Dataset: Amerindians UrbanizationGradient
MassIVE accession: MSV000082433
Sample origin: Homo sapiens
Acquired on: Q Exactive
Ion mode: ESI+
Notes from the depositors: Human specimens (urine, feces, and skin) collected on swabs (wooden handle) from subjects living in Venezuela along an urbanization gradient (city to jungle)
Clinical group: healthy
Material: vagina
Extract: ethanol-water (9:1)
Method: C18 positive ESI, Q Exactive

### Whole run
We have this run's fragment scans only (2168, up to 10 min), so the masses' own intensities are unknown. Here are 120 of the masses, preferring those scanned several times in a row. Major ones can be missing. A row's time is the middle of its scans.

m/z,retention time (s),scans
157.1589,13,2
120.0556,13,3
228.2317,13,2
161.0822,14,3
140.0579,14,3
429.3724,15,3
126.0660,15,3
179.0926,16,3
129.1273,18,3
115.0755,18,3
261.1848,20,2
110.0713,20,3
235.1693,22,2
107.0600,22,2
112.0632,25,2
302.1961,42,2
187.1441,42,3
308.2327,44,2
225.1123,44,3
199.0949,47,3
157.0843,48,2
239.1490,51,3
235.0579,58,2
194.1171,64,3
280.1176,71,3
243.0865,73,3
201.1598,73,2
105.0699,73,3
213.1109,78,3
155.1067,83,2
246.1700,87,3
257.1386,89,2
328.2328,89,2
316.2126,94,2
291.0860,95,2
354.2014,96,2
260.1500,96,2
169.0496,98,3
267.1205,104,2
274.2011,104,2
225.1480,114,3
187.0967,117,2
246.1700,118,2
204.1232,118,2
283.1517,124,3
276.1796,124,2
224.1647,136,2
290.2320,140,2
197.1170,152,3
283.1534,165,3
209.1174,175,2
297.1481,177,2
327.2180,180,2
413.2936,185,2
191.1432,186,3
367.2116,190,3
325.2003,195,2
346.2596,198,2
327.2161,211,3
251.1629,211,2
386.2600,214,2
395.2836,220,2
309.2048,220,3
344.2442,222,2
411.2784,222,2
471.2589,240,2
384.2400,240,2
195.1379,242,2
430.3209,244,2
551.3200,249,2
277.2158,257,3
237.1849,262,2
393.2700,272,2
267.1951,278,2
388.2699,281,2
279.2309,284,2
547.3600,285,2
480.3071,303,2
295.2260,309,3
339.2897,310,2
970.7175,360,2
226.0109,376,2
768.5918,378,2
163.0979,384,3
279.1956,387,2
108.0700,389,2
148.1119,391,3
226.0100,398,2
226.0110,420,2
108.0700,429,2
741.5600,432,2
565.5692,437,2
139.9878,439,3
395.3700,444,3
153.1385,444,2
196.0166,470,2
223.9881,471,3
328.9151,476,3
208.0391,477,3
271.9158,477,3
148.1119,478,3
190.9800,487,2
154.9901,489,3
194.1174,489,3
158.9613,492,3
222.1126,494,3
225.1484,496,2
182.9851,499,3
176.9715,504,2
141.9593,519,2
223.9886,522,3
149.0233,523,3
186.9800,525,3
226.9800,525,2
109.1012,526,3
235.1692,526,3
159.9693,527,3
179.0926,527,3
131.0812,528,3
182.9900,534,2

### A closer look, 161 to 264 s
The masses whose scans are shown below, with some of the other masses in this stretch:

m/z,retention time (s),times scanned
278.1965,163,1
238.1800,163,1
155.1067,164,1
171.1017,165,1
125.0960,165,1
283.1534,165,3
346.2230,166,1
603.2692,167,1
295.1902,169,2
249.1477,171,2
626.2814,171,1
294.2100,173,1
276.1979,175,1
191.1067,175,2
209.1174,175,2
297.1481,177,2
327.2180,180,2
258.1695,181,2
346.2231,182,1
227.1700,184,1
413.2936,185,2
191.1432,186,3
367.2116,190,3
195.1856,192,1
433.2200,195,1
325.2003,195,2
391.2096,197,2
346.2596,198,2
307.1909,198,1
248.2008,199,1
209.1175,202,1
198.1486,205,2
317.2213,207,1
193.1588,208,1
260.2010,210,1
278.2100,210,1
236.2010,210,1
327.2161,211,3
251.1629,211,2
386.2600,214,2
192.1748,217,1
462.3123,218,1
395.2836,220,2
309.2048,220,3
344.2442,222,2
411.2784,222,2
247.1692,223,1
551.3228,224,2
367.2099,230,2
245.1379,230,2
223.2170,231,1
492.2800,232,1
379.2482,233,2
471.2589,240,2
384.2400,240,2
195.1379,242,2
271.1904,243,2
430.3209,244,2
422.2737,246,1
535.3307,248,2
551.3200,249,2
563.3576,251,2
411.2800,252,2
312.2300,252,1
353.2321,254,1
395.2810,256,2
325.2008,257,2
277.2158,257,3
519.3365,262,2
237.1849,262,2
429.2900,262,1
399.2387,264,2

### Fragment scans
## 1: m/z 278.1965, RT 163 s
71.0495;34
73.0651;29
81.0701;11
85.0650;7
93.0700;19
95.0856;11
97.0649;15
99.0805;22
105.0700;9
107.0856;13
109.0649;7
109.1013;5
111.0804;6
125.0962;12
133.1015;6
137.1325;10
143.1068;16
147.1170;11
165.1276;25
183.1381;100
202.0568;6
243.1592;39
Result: C13H28NO5+; most likely C13H24O5 as [M+NH4]+. No structure assigned. Confidence 0.98.
Assigned peaks:
243.1592: C13H23O4+ (loss of H2O + NH3)
183.1381: C11H19O2+
165.1276: C11H17O+
147.1170: C11H15+
143.1068: C8H15O2+ (loss of C5H13NO3)
137.1325: C10H17+
111.0804: C7H11O+
109.1013: C8H13+
109.0649: C7H9O+
107.0856: C8H11+
105.0700: C8H9+
99.0805: C6H11O+ (loss of C7H17NO4)
97.0649: C6H9O+
95.0856: C7H11+
93.0700: C7H9+
85.0650: C5H9O+ (loss of C8H19NO4)
81.0701: C6H9+
73.0651: C4H9O+
71.0495: C4H7O+

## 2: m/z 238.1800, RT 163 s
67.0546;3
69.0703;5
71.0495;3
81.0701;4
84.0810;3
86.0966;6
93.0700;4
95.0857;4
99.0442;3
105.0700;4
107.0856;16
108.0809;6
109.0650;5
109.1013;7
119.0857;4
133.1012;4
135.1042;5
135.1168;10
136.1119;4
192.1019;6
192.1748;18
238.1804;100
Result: C14H24NO2+; most likely C14H23NO2 as [M+H]+. No structure assigned. Confidence 0.93. Likely class: Carboxylic acids and derivatives.
Assigned peaks:
238.1804: C14H24NO2+ precursor
192.1748: C13H22N+ (loss of CH2O2)
136.1119: C9H14N+ (loss of C5H10O2)
135.1168: C10H15+ (loss of C4H9NO2)
135.1042: C9H13N+•
119.0857: C9H11+ (loss of C5H13NO2)
109.1013: C8H13+ (loss of C6H11NO2)
109.0650: C7H9O+ (loss of C7H15NO)
108.0809: C7H10N+ (loss of C7H14O2)
107.0856: C8H11+ (loss of C6H13NO2)
105.0700: C8H9+ (loss of C6H15NO2)
99.0442: C5H7O2+ (loss of C9H17N)
95.0857: C7H11+ (loss of C7H13NO2)
93.0700: C7H9+ (loss of C7H15NO2)
86.0966: C5H12N+ (loss of C9H12O2)
84.0810: C5H10N+ (loss of C9H14O2)
81.0701: C6H9+ (loss of C8H15NO2)
71.0495: C4H7O+ (loss of C10H17NO)
69.0703: C5H9+ (loss of C9H15NO2)
67.0546: C5H7+ (loss of C9H17NO2)

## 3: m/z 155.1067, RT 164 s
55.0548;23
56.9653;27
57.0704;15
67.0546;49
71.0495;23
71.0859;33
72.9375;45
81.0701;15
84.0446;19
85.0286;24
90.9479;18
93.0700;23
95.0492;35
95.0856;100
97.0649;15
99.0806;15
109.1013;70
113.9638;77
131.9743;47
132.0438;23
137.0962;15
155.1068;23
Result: Composition C9H15O2+; not identified further. Confidence 1.00.
Assigned peaks:
155.1068: C9H15O2+ precursor
137.0962: C9H13O+ (loss of H2O)
109.1013: C8H13+ (loss of CH2O2)
99.0806: C6H11O+ (loss of C3H4O)
97.0649: C6H9O+ (loss of C3H6O)
95.0856: C7H11+ (loss of C2H4O2)
95.0492: C6H7O+ (loss of C3H8O)
93.0700: C7H9+ (loss of C2H6O2)
85.0286: C4H5O2+ (loss of C5H10)
81.0701: C6H9+ (loss of C3H6O2)
71.0859: C5H11+ (loss of C4H4O2)
71.0495: C4H7O+ (loss of C5H8O)
67.0546: C5H7+ (loss of C4H8O2)
57.0704: C4H9+ (loss of C5H6O2)
55.0548: C4H7+ (loss of C5H8O2)

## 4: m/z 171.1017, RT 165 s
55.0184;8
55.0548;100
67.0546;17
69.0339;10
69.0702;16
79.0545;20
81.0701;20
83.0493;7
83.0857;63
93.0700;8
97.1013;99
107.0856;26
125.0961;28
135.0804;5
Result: Composition C9H15O3+; not identified further. Confidence 1.00. Likely class: Lactones.
Assigned peaks:
135.0804: C9H11O+ (loss of 2 H2O)
107.0856: C8H11+ (loss of CH2O2 + H2O)
97.1013: C7H13+ (loss of C2H2O3)
93.0700: C7H9+ (loss of C2H6O3)
83.0857: C6H11+ (loss of C3H4O3)
83.0493: C5H7O+ (loss of C4H8O2)
81.0701: C6H9+ (loss of C3H6O3)
79.0545: C6H7+ (loss of C3H8O3)
69.0702: C5H9+ (loss of C4H6O3)
69.0339: C4H5O+ (loss of C5H10O2)
67.0546: C5H7+ (loss of C4H8O3)
55.0548: C4H7+ (loss of C5H8O3)
55.0184: C3H3O+ (loss of C6H12O2)

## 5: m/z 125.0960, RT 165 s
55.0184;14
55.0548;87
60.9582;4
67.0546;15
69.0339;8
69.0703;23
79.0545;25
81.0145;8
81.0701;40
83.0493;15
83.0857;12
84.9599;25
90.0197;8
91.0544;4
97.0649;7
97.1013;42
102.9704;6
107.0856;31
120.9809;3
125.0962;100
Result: Composition C8H13O+; not identified further. Confidence 1.00.
Assigned peaks:
107.0856: C8H11+ (loss of H2O)
97.1013: C7H13+ (loss of CO)
97.0649: C6H9O+ (loss of C2H4)
91.0544: C7H7+
83.0857: C6H11+ (loss of C2H2O)
83.0493: C5H7O+ (loss of C3H6)
81.0701: C6H9+ (loss of C2H4O)
79.0545: C6H7+ (loss of C2H6O)
69.0703: C5H9+ (loss of C3H4O)
69.0339: C4H5O+ (loss of C4H8)
67.0546: C5H7+ (loss of C3H6O)
55.0548: C4H7+ (loss of C4H6O)
55.0184: C3H3O+ (loss of C5H10)

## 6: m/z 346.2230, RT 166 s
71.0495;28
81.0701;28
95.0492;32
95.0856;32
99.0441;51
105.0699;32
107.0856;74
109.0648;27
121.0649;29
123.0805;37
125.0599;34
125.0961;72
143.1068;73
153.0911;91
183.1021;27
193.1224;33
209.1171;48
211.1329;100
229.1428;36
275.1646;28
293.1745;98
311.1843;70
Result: C17H32NO6+; most likely C17H28O6 as [M+NH4]+. No structure assigned. Confidence 0.95.
Assigned peaks:
311.1843: C17H27O5+ (loss of H2O + NH3)
293.1745: C17H25O4+ (loss of 2 H2O + NH3)
275.1646: C17H23O3+
229.1428: C12H21O4+ (loss of C5H11NO2)
211.1329: C12H19O3+ (loss of C5H13NO3)
183.1021: C10H15O3+ (loss of C7H17NO3)
153.0911: C9H13O2+ (loss of C8H19NO4)
143.1068: C8H15O2+
125.0599: C7H9O2+
121.0649: C8H9O+
109.0648: C7H9O+
107.0856: C8H11+
105.0699: C8H9+
99.0441: C5H7O2+
95.0856: C7H11+
95.0492: C6H7O+
81.0701: C6H9+
71.0495: C4H7O+

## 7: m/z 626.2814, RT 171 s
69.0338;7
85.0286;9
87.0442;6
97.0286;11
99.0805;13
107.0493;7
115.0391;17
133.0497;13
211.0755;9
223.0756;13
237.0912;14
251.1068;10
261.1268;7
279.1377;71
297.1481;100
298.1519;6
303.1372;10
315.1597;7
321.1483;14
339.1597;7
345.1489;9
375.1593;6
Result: C30H44NO13+; most likely C30H40O13 as [M+NH4]+. No structure assigned. Confidence 0.99. Likely class: Lignan glycosides.
Assigned peaks:
339.1597: C21H23O4+
321.1483: C21H21O3+
315.1597: C19H23O4+
303.1372: C21H19O2+
297.1481: C19H21O3+
279.1377: C19H19O2+
261.1268: C19H17O+
251.1068: C17H15O2+
237.0912: C16H13O2+
223.0756: C15H11O2+
211.0755: C14H11O2+
133.0497: C5H9O4+
115.0391: C5H7O3+
107.0493: C7H7O+
99.0805: C6H11O+
97.0286: C5H5O2+
87.0442: C4H7O2+
85.0286: C4H5O2+
69.0338: C4H5O+

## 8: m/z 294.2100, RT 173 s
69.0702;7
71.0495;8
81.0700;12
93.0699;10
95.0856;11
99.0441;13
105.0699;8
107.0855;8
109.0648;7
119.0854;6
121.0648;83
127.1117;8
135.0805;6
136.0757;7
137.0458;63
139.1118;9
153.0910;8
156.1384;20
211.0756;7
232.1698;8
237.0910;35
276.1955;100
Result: Fragments with one fitting formula: 93.0699 C7H9+, 81.0700 C6H9+, 71.0495 C4H7O+, 69.0702 C5H9+.

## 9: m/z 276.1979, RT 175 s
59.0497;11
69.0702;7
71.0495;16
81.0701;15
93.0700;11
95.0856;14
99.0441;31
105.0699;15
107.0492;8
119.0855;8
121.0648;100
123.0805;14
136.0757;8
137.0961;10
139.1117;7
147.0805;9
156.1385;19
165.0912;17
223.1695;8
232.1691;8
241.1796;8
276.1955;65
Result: Fragments with one fitting formula: 81.0701 C6H9+, 71.0495 C4H7O+, 69.0702 C5H9+, 59.0497 C3H7O+.

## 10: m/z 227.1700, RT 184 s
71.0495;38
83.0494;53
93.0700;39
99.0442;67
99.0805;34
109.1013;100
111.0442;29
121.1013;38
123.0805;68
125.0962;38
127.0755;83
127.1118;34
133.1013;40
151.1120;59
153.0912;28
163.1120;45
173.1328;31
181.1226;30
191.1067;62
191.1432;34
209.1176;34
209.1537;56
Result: No annotation.

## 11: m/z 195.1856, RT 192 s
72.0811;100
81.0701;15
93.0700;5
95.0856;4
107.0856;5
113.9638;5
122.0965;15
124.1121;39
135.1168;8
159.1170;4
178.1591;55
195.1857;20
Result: Composition C12H23N2+; not identified further. Confidence 1.00.
Assigned peaks:
195.1857: C12H23N2+ precursor
178.1591: C12H20N+ (loss of NH3)
135.1168: C10H15+ (loss of C2H8N2)
124.1121: C8H14N+ (loss of C4H9N)
122.0965: C8H12N+ (loss of C4H11N)
107.0856: C8H11+ (loss of C4H12N2)
95.0856: C7H11+ (loss of C5H12N2)
93.0700: C7H9+ (loss of C5H14N2)
81.0701: C6H9+ (loss of C6H14N2)
72.0811: C4H10N+ (loss of C8H13N)

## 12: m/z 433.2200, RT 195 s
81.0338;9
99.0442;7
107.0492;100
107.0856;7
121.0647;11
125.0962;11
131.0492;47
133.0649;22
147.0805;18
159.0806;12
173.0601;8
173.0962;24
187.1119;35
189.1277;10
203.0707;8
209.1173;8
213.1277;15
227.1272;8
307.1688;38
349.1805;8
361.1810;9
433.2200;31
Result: C24H33O7+; most likely C24H32O7 as [M+H]+. No structure assigned. Confidence 0.78.
Assigned peaks:
433.2200: C24H33O7+ precursor
361.1810: C24H25O3+
349.1805: C23H25O3+
307.1688: C21H23O2+
227.1272: C12H19O4+
213.1277: C15H17O+
209.1173: C12H17O3+
203.0707: C12H11O3+
189.1277: C13H17O+
187.1119: C13H15O+
173.0962: C12H13O+
173.0601: C11H9O2+
159.0806: C11H11O+
147.0805: C10H11O+
133.0649: C9H9O+
131.0492: C9H7O+
121.0647: C8H9O+
107.0856: C8H11+
107.0492: C7H7O+
99.0442: C5H7O2+
81.0338: C5H5O+

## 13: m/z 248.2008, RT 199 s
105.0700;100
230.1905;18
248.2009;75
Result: C16H26NO+; most likely C16H25NO as [M+H]+. No structure assigned. Confidence 0.95.
Assigned peaks:
248.2009: C16H26NO+ precursor
230.1905: C16H24N+ (loss of H2O)
105.0700: C8H9+ (loss of C8H17NO)

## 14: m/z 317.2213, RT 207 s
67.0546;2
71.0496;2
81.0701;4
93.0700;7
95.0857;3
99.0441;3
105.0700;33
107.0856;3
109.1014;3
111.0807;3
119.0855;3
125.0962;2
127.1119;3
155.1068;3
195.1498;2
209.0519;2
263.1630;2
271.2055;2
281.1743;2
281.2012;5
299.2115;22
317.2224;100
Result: Formula C19H28N2O2 ([M+H]+), rings plus double bonds: 7. No structure assigned.
Assigned peaks:
317.2224: C19H29N2O2+ precursor
299.2115: C19H27N2O+ (loss of H2O)
281.2012: C19H25N2+ (loss of 2 H2O)
195.1498: C11H19N2O+ (loss of C8H10O)
155.1068: C9H15O2+ (loss of C10H14N2)
127.1119: C8H15O+ (loss of C11H14N2O)
119.0855: C9H11+ (loss of C10H18N2O2)
111.0807: C7H11O+
109.1014: C8H13+
107.0856: C8H11+
105.0700: C8H9+
99.0441: C5H7O2+
95.0857: C7H11+
93.0700: C7H9+
81.0701: C6H9+
71.0496: C4H7O+
67.0546: C5H7+

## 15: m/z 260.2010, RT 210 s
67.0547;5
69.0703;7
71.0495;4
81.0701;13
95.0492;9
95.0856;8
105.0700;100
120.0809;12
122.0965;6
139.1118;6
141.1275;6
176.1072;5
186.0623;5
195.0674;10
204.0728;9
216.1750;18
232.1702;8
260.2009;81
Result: Composition C17H26NO+; not identified further. Confidence 1.00.
Assigned peaks:
260.2009: C17H26NO+ precursor
232.1702: C15H22NO+ (loss of C2H4)
216.1750: C15H22N+ (loss of C2H4O)
176.1072: C11H14NO+ (loss of C6H12)
141.1275: C9H17O+ (loss of C8H9N)
139.1118: C9H15O+ (loss of C8H11N)
122.0965: C8H12N+ (loss of C9H14O)
120.0809: C8H10N+ (loss of C9H16O)
105.0700: C8H9+ (loss of C9H17NO)
95.0856: C7H11+ (loss of C10H15NO)
95.0492: C6H7O+ (loss of C11H19N)
81.0701: C6H9+ (loss of C11H17NO)
71.0495: C4H7O+ (loss of C13H19N)
69.0703: C5H9+ (loss of C12H17NO)
67.0547: C5H7+ (loss of C12H19NO)

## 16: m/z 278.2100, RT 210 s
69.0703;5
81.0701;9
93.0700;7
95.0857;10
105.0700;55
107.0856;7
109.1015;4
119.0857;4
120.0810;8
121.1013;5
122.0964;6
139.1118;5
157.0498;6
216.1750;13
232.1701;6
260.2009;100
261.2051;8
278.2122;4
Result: C17H28NO2+; most likely C17H27NO2 as [M+H]+. No structure assigned. Confidence 0.90. Likely class: Fatty Acyls.
Assigned peaks:
278.2122: C17H28NO2+ precursor
260.2009: C17H26NO+ (loss of H2O)
232.1701: C15H22NO+ (loss of C2H6O)
216.1750: C15H22N+ (loss of C2H6O2)
139.1118: C9H15O+ (loss of C8H13NO)
122.0964: C8H12N+ (loss of C9H16O2)
120.0810: C8H10N+ (loss of C9H18O2)
119.0857: C9H11+ (loss of C8H17NO2)
109.1015: C8H13+ (loss of C9H15NO2)
107.0856: C8H11+ (loss of C9H17NO2)
105.0700: C8H9+ (loss of C9H19NO2)
95.0857: C7H11+ (loss of C10H17NO2)
93.0700: C7H9+ (loss of C10H19NO2)
81.0701: C6H9+ (loss of C11H19NO2)
69.0703: C5H9+

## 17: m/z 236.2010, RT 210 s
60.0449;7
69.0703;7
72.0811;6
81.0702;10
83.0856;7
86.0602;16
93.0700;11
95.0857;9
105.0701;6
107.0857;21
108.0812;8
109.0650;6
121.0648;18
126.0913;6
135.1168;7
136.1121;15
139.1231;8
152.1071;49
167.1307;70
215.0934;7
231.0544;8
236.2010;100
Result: Tentative composition C15H26NO+. Confidence 0.82.
Assigned peaks:
236.2010: C15H26NO+ precursor
152.1071: C9H14NO+ (loss of C6H12)
136.1121: C9H14N+ (loss of C6H12O)
135.1168: C10H15+ (loss of C5H11NO)
126.0913: C7H12NO+ (loss of C8H14)
121.0648: C8H9O+ (loss of C7H17N)
109.0650: C7H9O+ (loss of C8H17N)
108.0812: C7H10N+ (loss of C8H16O)
107.0857: C8H11+ (loss of C7H15NO)
105.0701: C8H9+ (loss of C7H17NO)
95.0857: C7H11+ (loss of C8H15NO)
93.0700: C7H9+ (loss of C8H17NO)
86.0602: C4H8NO+ (loss of C11H18)
83.0856: C6H11+ (loss of C9H15NO)
81.0702: C6H9+ (loss of C9H17NO)
72.0811: C4H10N+ (loss of C11H16O)
69.0703: C5H9+ (loss of C10H17NO)
60.0449: C2H6NO+ (loss of C13H20)

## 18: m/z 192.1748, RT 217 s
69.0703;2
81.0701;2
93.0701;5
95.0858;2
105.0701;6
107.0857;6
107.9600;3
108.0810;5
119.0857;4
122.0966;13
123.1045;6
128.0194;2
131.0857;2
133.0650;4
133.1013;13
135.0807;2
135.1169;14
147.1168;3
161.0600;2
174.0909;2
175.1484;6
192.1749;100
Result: Composition C13H22N+; not identified further. Confidence 0.99.
Assigned peaks:
192.1749: C13H22N+ precursor
175.1484: C13H19+ (loss of NH3)
147.1168: C11H15+ (loss of C2H7N)
135.1169: C10H15+ (loss of C3H7N)
122.0966: C8H12N+ (loss of C5H10)
119.0857: C9H11+ (loss of C4H11N)
108.0810: C7H10N+ (loss of C6H12)
107.0857: C8H11+ (loss of C5H11N)
105.0701: C8H9+ (loss of C5H13N)
95.0858: C7H11+ (loss of C6H11N)
93.0701: C7H9+ (loss of C6H13N)
81.0701: C6H9+ (loss of C7H13N)
69.0703: C5H9+ (loss of C8H13N)

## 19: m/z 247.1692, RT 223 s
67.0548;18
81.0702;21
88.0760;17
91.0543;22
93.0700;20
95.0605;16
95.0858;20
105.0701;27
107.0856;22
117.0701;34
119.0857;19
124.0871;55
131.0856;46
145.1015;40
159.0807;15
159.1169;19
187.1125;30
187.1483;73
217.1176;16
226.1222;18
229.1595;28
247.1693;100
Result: Composition C16H23O2+; not identified further. Confidence 1.00.
Assigned peaks:
247.1693: C16H23O2+ precursor
229.1595: C16H21O+ (loss of H2O)
187.1483: C14H19+ (loss of C2H4O2)
187.1125: C13H15O+ (loss of C3H8O)
159.1169: C12H15+ (loss of C4H8O2)
159.0807: C11H11O+ (loss of C5H12O)
145.1015: C11H13+ (loss of C5H10O2)
131.0856: C10H11+ (loss of C6H12O2)
119.0857: C9H11+ (loss of C7H12O2)
117.0701: C9H9+ (loss of C7H14O2)
107.0856: C8H11+ (loss of C8H12O2)
105.0701: C8H9+ (loss of C8H14O2)
95.0858: C7H11+ (loss of C9H12O2)
93.0700: C7H9+ (loss of C9H14O2)
91.0543: C7H7+ (loss of C9H16O2)
81.0702: C6H9+ (loss of C10H14O2)
67.0548: C5H7+ (loss of C11H16O2)

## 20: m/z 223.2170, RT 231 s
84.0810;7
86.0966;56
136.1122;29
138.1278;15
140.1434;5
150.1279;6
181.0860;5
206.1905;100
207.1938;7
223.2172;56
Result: C14H27N2+; most likely C14H26N2 as [M+H]+. No structure assigned. Confidence 0.94.
Assigned peaks:
223.2172: C14H27N2+ precursor
206.1905: C14H24N+ (loss of NH3)
150.1279: C10H16N+ (loss of C4H11N)
140.1434: C9H18N+ (loss of C5H9N)
138.1278: C9H16N+ (loss of C5H11N)
136.1122: C9H14N+ (loss of C5H13N)
86.0966: C5H12N+ (loss of C9H15N)
84.0810: C5H10N+ (loss of C9H17N)

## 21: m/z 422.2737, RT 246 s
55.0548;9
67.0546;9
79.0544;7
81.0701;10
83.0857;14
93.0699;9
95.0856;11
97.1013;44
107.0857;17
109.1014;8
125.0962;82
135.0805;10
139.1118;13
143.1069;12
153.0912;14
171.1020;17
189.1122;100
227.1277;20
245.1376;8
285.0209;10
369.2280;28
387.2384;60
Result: C20H40NO8+; most likely C20H36O8 as [M+NH4]+. No structure assigned. Confidence 0.99.
Assigned peaks:
387.2384: C20H35O7+ (loss of H2O + NH3)
369.2280: C20H33O6+ (loss of 2 H2O + NH3)
245.1376: C12H21O5+ (loss of C8H19NO3)
227.1277: C12H19O4+
189.1122: C9H17O4+
171.1020: C9H15O3+
153.0912: C9H13O2+
143.1069: C8H15O2+
139.1118: C9H15O+
135.0805: C9H11O+
109.1014: C8H13+
107.0857: C8H11+
97.1013: C7H13+
95.0856: C7H11+
93.0699: C7H9+
83.0857: C6H11+
81.0701: C6H9+
79.0544: C6H7+
67.0546: C5H7+
55.0548: C4H7+

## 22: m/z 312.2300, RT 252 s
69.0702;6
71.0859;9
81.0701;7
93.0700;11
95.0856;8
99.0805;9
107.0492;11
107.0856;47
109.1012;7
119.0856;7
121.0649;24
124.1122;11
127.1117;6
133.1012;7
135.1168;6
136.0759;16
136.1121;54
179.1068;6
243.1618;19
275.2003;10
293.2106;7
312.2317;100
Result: Composition C21H30NO+; not identified further. Confidence 0.99.
Assigned peaks:
312.2317: C21H30NO+ precursor
243.1618: C16H21NO+•
136.1121: C9H14N+ (loss of C12H16O)
136.0759: C8H10NO+ (loss of C13H20)
135.1168: C10H15+ (loss of C11H15NO)
127.1117: C8H15O+ (loss of C13H15N)
124.1122: C8H14N+ (loss of C13H16O)
121.0649: C8H9O+ (loss of C13H21N)
119.0856: C9H11+ (loss of C12H19NO)
109.1012: C8H13+
107.0856: C8H11+
107.0492: C7H7O+
99.0805: C6H11O+
95.0856: C7H11+
93.0700: C7H9+
81.0701: C6H9+
71.0859: C5H11+
69.0702: C5H9+

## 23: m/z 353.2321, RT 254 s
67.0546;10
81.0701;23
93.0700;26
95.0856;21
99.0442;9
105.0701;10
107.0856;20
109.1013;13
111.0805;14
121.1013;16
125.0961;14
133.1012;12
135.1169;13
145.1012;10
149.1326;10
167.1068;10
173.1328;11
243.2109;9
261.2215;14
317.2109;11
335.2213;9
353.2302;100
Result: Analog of Protolichesterinic acid (C=C1C(=O)OC(CCCCCCCCCCCCC)C1C(=O)O); mass difference +27.9949, +CO. Likely C20H32O5, observed as [M+H]+. The scaffold is a hypothesis.
Assigned peaks:
353.2302: C20H33O5+ precursor
335.2213: C20H31O4+ (loss of H2O)
317.2109: C20H29O3+ (loss of 2 H2O)
261.2215: C18H29O+ (loss of C2H4O4)
243.2109: C18H27+ (loss of C2H6O5)
173.1328: C13H17+ (loss of C7H16O5)
149.1326: C11H17+
145.1012: C11H13+
135.1169: C10H15+
111.0805: C7H11O+
109.1013: C8H13+
107.0856: C8H11+
105.0701: C8H9+
95.0856: C7H11+
93.0700: C7H9+
81.0701: C6H9+
67.0546: C5H7+

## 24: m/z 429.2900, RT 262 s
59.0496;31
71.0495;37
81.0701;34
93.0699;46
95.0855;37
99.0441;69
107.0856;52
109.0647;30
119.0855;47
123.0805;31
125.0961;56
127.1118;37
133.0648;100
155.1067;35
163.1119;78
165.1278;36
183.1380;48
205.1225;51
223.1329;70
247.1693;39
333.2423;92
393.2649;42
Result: Fragments with one fitting formula: 165.1278 C11H17O+, 119.0855 C9H11+, 107.0856 C8H11+, 95.0855 C7H11+, 93.0699 C7H9+, 81.0701 C6H9+, 71.0495 C4H7O+, 59.0496 C3H7O+.

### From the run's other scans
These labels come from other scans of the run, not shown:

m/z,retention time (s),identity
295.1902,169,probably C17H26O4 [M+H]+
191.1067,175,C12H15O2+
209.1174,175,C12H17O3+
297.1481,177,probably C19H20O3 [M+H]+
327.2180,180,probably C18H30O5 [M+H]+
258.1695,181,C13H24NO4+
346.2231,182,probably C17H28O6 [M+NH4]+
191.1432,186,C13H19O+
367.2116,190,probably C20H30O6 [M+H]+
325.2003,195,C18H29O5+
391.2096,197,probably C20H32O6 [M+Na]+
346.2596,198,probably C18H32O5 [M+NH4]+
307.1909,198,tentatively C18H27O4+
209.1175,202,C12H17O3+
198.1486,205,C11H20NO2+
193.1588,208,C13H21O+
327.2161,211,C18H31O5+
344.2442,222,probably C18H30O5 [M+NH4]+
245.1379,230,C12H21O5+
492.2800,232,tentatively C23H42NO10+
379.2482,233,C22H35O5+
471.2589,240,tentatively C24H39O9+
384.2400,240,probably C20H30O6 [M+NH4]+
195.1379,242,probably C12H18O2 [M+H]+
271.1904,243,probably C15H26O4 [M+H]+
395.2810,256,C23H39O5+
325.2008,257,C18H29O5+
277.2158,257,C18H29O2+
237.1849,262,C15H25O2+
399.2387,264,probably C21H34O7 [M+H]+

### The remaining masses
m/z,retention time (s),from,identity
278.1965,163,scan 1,probably C13H24O5 [M+NH4]+
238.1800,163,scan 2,probably C14H23NO2 [M+H]+
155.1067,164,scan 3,C9H15O2+
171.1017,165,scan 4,C9H15O3+
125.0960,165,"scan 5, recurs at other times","C8H13O+ (perhaps background, or a peak's tail)"
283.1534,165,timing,probably [M+Na]+ of the molecule that gives 278.1965 (C13H24O5)
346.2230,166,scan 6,probably C17H28O6 [M+NH4]+
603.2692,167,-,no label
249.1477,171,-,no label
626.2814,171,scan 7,probably C30H40O13 [M+NH4]+
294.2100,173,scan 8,no label
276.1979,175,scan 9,no label
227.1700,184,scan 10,no label
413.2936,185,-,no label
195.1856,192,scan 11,C12H23N2+
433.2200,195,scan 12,probably C24H32O7 [M+H]+
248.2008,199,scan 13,probably C16H25NO [M+H]+
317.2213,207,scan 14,probably C19H28N2O2 [M+H]+
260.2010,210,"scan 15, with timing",probably [M+H-H2O]+ of the molecule that gives 278.2100 (C17H27NO2)
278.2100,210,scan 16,probably C17H27NO2 [M+H]+
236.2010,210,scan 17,tentatively C15H26NO+
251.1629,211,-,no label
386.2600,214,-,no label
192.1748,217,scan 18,C13H22N+
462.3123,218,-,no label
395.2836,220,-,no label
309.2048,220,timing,probably [M+H-H2O]+ of the molecule that gives 344.2442 (C18H30O5)
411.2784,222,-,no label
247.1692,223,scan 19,C16H23O2+
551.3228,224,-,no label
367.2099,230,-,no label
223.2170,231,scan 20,probably C14H26N2 [M+H]+
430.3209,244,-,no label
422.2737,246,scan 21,probably C20H36O8 [M+NH4]+
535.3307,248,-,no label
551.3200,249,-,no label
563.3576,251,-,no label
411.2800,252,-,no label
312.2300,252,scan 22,C21H30NO+
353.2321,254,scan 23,probably C20H32O5 [M+H]+
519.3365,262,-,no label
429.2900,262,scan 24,no label

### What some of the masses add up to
- At 163 s, 2 masses probably come from one molecule, C13H24O5: 278.1965 [M+NH4]+ and 283.1534 [M+Na]+.
- At 210 s, 2 masses probably come from one molecule, C17H27NO2: 278.2100 [M+H]+ and 260.2010 [M+H-H2O]+.
- At 222 s, 2 masses probably come from one molecule, C18H30O5: 344.2442 [M+NH4]+ and 309.2048 [M+H-H2O]+.